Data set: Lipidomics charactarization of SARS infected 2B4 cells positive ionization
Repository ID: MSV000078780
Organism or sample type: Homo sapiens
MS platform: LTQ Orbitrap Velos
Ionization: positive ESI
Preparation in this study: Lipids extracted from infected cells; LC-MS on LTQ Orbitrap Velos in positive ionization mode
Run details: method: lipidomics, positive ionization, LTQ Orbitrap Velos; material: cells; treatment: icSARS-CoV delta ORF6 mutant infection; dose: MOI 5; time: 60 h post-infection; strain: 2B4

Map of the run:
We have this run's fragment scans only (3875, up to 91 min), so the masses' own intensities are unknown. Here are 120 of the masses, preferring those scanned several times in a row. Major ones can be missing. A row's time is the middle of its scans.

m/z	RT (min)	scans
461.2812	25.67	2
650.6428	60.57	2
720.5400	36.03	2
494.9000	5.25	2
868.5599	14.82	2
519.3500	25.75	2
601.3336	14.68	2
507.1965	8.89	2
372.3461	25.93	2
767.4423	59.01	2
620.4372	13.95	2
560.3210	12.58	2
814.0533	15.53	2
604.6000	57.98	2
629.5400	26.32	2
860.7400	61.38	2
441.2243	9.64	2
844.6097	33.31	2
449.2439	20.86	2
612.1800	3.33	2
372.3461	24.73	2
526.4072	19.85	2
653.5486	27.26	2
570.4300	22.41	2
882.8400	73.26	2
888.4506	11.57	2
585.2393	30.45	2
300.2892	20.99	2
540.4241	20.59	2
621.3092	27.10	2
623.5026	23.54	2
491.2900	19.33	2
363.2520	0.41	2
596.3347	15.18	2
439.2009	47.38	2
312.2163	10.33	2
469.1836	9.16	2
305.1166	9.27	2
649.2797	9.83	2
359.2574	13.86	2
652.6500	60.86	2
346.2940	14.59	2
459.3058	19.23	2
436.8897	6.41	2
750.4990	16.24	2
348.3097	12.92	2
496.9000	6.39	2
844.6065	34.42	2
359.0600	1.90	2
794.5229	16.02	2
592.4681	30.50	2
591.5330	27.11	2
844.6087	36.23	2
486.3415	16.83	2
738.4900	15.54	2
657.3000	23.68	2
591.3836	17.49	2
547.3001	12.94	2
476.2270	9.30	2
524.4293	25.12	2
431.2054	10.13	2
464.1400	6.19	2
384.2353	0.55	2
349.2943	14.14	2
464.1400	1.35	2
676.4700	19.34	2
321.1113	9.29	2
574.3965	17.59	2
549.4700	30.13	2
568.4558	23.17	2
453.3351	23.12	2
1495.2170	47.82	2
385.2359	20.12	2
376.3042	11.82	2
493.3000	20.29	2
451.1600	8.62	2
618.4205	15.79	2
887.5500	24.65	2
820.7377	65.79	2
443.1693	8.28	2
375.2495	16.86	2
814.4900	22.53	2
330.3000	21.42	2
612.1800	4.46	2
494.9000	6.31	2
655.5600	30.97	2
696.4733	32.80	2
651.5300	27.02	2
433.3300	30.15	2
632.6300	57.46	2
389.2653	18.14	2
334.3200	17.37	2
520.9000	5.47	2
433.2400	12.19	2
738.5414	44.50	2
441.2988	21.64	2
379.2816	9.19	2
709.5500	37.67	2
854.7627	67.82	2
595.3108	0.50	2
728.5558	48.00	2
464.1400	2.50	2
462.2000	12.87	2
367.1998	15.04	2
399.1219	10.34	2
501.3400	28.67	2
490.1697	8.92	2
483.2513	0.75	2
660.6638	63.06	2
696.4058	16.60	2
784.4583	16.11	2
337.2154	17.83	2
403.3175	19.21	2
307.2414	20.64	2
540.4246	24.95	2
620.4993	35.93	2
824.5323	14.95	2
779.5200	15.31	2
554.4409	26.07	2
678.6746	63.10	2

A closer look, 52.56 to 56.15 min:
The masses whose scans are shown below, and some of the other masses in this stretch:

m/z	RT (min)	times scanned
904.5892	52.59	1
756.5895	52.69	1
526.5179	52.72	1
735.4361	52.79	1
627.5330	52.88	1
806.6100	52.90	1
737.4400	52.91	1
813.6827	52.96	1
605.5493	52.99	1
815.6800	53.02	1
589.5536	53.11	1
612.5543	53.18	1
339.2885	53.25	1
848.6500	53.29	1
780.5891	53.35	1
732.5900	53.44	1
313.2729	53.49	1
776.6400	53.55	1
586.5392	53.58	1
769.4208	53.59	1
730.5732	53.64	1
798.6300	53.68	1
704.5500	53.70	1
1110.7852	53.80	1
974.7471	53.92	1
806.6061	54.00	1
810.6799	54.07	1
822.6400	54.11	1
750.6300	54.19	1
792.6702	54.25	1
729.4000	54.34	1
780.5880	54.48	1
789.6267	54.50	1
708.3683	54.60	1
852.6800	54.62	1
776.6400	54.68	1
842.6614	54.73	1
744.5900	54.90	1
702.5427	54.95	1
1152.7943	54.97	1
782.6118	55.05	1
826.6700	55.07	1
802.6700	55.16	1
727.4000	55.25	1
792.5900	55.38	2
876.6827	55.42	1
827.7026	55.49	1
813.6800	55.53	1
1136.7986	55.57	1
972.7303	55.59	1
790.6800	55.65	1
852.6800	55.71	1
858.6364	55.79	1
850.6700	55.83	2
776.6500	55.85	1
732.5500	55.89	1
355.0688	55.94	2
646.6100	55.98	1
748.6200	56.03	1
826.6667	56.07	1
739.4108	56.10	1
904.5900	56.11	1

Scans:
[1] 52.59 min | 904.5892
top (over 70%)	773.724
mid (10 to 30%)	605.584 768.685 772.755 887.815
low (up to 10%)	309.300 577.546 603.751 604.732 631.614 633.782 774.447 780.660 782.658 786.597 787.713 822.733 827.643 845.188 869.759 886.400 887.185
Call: Best ion formula, uncertain: C47H87NO13P+. Much of the strong signal is not assigned to this ion.

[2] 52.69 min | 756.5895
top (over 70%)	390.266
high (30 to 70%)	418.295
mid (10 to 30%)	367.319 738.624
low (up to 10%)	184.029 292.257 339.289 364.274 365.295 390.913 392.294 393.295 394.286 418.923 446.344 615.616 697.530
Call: Best ion formula, uncertain: C43H83NO7P+. Likely class: Glycerophospholipids. A better scan would help confirm this.
Fragment ions: 367.319 C23H43O3+; 339.289 C21H39O3+

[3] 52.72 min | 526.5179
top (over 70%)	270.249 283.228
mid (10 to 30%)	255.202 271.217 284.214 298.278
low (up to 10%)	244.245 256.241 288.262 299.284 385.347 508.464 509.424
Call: Composition C33H68NO3+; not identified further. A better scan would help confirm this.

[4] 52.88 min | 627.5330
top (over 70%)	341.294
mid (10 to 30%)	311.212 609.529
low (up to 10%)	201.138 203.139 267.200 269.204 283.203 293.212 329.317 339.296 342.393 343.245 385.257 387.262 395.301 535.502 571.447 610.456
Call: Composition C41H71O4+; not identified further. A better scan would help confirm this. Much of the strong signal is not assigned to this ion.

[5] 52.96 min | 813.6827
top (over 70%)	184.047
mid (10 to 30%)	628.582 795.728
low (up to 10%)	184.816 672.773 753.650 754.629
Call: Best ion formula, uncertain: C47H94N2O6P+. A better scan would help confirm this.

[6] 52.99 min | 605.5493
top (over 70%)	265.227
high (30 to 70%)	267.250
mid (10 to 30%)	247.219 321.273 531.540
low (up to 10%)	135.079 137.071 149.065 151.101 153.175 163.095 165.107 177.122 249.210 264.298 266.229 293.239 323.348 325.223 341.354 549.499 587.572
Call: Best ion formula, uncertain: C39H73O4+. A better scan would help confirm this.

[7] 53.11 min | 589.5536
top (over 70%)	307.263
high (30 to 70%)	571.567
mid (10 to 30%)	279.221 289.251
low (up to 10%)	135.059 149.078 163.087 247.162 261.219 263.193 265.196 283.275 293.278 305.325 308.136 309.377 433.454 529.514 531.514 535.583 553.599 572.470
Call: Ion C39H73O3+, likely [M+H]+ of C39H72O3; structure open. A better scan would help confirm this.
Fragment ions: 307.263 C20H35O2+; 289.251 C20H33O+

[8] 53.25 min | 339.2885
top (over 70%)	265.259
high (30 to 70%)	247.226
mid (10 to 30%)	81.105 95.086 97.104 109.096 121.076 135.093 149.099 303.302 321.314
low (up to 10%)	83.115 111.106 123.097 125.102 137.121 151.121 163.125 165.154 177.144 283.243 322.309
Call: Best ion formula, uncertain: C21H39O3+. Much of the strong signal is not assigned to this ion.

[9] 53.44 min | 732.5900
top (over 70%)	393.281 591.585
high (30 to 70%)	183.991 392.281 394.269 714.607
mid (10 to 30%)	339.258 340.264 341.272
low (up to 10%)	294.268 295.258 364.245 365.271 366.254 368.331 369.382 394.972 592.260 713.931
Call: Best ion formula, uncertain: C41H83NO7P+. A better scan would help confirm this.
Fragment ions: 394.269 C19H41NO5P+; 393.281 C27H37O2+; 392.281 C23H38NO4+; 341.272 C23H35NO+•; 340.264 C23H34NO+; 183.991 C7H5O4P+•

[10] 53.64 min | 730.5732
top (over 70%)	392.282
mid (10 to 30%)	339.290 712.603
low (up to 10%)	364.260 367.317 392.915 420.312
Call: Composition C41H81NO7P+; not identified further. Likely class: Glycerophospholipids.
Fragment ions: 364.260 C18H39NO4P+; 339.290 C21H39O3+

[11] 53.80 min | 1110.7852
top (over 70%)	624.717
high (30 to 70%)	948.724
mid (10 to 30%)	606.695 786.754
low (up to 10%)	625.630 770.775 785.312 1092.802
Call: Best ion formula, uncertain: C58H112NO18+. A better scan would help confirm this.

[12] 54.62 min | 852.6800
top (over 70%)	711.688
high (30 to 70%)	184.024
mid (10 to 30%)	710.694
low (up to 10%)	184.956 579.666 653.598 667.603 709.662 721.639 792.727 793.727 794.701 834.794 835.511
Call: Best ion formula, uncertain: C50H95NO7P+. A better scan would help confirm this.
Fragment ions: 709.662 C45H90O3P+

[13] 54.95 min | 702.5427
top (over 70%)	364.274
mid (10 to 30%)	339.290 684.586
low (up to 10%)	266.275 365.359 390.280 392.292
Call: Best ion formula, uncertain: C39H77NO7P+. Likely class: Glycerophospholipids.
Fragment ions: 339.290 C21H39O3+

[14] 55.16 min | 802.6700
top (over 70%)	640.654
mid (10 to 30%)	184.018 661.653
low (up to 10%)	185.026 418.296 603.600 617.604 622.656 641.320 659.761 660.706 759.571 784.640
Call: Best ion formula, uncertain: C46H92NO9+.
Fragment ions: 640.654 C45H84O+•

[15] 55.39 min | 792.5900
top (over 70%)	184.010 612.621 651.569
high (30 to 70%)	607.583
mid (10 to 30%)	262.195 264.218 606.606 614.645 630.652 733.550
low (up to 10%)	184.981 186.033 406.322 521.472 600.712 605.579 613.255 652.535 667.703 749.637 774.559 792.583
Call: Best ion formula, uncertain: C46H83NO7P+.

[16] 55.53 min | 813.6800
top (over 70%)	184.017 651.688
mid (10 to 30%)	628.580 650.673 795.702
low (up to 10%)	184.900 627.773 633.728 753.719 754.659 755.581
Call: A weak lead: SM 42:2;O2, C47H93N2O6P, [M+H]+. A better scan would help confirm this.
Fragment ions: 628.580 C38H79NO3P+

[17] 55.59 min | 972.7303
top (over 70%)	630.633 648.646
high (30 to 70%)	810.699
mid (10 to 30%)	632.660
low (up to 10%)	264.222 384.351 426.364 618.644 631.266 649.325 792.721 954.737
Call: Lipid Hex2Cer 42:2;O2 (C54H101NO13, [M+H]+); chains and positions are not fixed. A better scan would help confirm this.
Fragment ions: 810.699 C52H92NO5+; 792.721 C53H94NO3+

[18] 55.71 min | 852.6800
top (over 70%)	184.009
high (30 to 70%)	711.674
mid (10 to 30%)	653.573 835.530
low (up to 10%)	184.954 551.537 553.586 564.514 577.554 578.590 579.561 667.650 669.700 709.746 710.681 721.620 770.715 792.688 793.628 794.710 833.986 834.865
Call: Best ion formula, uncertain: C50H95NO7P+. A better scan would help confirm this.

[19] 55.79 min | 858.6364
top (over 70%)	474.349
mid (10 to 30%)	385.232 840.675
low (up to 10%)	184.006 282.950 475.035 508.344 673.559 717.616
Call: Ion C51H89NO7P+, likely [M+H]+ of C51H88NO7P; structure open. Likely class: Glycerophospholipids. A better scan would help confirm this.
Fragment ions: 717.616 C49H81O3+; 385.232 C17H38O7P+

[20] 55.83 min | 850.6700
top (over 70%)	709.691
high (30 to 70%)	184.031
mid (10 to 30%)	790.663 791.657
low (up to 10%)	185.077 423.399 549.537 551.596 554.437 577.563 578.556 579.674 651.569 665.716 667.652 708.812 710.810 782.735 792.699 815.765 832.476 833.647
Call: Best ion formula, uncertain: C50H93NO7P+. A better scan would help confirm this.

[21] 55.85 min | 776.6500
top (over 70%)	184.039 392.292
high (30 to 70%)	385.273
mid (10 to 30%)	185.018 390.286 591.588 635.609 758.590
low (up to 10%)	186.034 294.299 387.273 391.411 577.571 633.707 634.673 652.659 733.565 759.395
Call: Best ion formula, uncertain: C44H91NO7P+. A better scan would help confirm this.
Fragment ions: 652.659 C42H86NO3+; 591.588 C43H75+; 577.571 C42H73+; 385.273 C25H37O3+

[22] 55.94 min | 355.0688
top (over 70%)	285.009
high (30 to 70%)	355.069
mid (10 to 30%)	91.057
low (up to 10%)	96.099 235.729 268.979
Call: Reads as siloxane background ion.

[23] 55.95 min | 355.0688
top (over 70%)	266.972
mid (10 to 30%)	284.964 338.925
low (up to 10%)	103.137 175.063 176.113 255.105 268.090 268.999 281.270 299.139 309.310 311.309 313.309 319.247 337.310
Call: Reads as inorganic or metal-containing ion.

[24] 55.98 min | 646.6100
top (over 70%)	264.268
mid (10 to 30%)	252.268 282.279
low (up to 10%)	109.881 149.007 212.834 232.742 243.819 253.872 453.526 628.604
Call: [M+H]+ of Cer 18:1;O2/24:2, C42H79NO3 (rule-based lipid annotation).
Fragment ions: 628.604 C42H78NO2+ (loss of H2O); 282.279 C18H36NO+; 264.268 C18H34N+; 252.268 C17H34N+

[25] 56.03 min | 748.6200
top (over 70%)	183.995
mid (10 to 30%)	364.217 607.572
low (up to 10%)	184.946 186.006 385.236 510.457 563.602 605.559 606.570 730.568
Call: Best ion formula, uncertain: C42H87NO7P+. A better scan would help confirm this.

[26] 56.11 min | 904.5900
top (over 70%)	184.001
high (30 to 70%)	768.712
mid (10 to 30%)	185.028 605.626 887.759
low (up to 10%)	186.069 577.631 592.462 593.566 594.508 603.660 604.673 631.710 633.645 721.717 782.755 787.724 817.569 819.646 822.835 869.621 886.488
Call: Best ion formula, uncertain: C47H87NO13P+.
Fragment ions: 605.626 C41H81O2+; 594.508 C36H68NO5+; 577.631 C40H81O+; 184.001 C3H7NO6P+

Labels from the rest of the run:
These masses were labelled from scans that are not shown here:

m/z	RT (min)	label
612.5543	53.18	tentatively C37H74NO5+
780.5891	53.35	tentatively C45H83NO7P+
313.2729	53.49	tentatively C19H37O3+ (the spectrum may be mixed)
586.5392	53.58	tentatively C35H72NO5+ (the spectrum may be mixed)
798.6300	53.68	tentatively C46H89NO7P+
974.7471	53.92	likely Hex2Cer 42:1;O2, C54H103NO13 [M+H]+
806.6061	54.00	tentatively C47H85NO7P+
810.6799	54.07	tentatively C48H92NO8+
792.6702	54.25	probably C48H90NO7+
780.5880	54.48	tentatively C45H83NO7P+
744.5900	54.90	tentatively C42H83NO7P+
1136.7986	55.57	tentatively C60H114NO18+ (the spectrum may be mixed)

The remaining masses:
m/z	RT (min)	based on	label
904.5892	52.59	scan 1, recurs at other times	tentatively C47H87NO13P+ (the spectrum may be mixed) (perhaps background, or a peak's tail)
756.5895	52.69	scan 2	tentatively C43H83NO7P+
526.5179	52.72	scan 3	probably C33H68NO3+
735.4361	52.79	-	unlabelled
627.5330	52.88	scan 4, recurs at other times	probably C41H71O4+ (the spectrum may be mixed) (perhaps background, or a peak's tail)
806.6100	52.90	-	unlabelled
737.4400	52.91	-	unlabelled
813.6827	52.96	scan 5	tentatively C47H94N2O6P+
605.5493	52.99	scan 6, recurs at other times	tentatively C39H73O4+ (perhaps background, or a peak's tail)
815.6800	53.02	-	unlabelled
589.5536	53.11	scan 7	probably C39H72O3 [M+H]+
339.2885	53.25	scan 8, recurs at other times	tentatively C21H39O3+ (the spectrum may be mixed) (perhaps background, or a peak's tail)
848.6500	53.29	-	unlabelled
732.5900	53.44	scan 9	tentatively C41H83NO7P+
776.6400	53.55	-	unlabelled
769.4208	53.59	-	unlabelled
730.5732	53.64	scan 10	C41H81NO7P+
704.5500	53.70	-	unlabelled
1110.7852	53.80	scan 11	tentatively C58H112NO18+
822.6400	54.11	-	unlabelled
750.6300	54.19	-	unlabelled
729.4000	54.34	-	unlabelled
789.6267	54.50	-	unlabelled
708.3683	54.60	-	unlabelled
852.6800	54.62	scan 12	tentatively C50H95NO7P+
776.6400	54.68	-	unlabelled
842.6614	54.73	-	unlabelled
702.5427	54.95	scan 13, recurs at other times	tentatively C39H77NO7P+ (perhaps background, or a peak's tail)
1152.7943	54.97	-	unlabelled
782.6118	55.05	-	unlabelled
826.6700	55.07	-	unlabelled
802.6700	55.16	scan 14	tentatively C46H92NO9+
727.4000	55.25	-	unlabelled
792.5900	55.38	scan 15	tentatively C46H83NO7P+
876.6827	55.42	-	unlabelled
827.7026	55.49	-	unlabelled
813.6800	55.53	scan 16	tentatively SM 42:2;O2, C47H93N2O6P [M+H]+
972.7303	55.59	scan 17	likely Hex2Cer 42:2;O2, C54H101NO13 [M+H]+
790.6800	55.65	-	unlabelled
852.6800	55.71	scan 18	tentatively C50H95NO7P+
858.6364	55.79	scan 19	probably C51H88NO7P [M+H]+
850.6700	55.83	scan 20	tentatively C50H93NO7P+
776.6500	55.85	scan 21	tentatively C44H91NO7P+
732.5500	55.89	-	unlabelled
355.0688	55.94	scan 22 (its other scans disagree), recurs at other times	probably a siloxane background ion (perhaps background, or a peak's tail)
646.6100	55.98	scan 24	Cer 18:1;O2/24:2, C42H79NO3 [M+H]+
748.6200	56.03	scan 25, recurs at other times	tentatively C42H87NO7P+ (perhaps background, or a peak's tail)
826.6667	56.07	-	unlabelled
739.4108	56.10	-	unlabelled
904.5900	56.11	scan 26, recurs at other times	tentatively C47H87NO13P+ (perhaps background, or a peak's tail)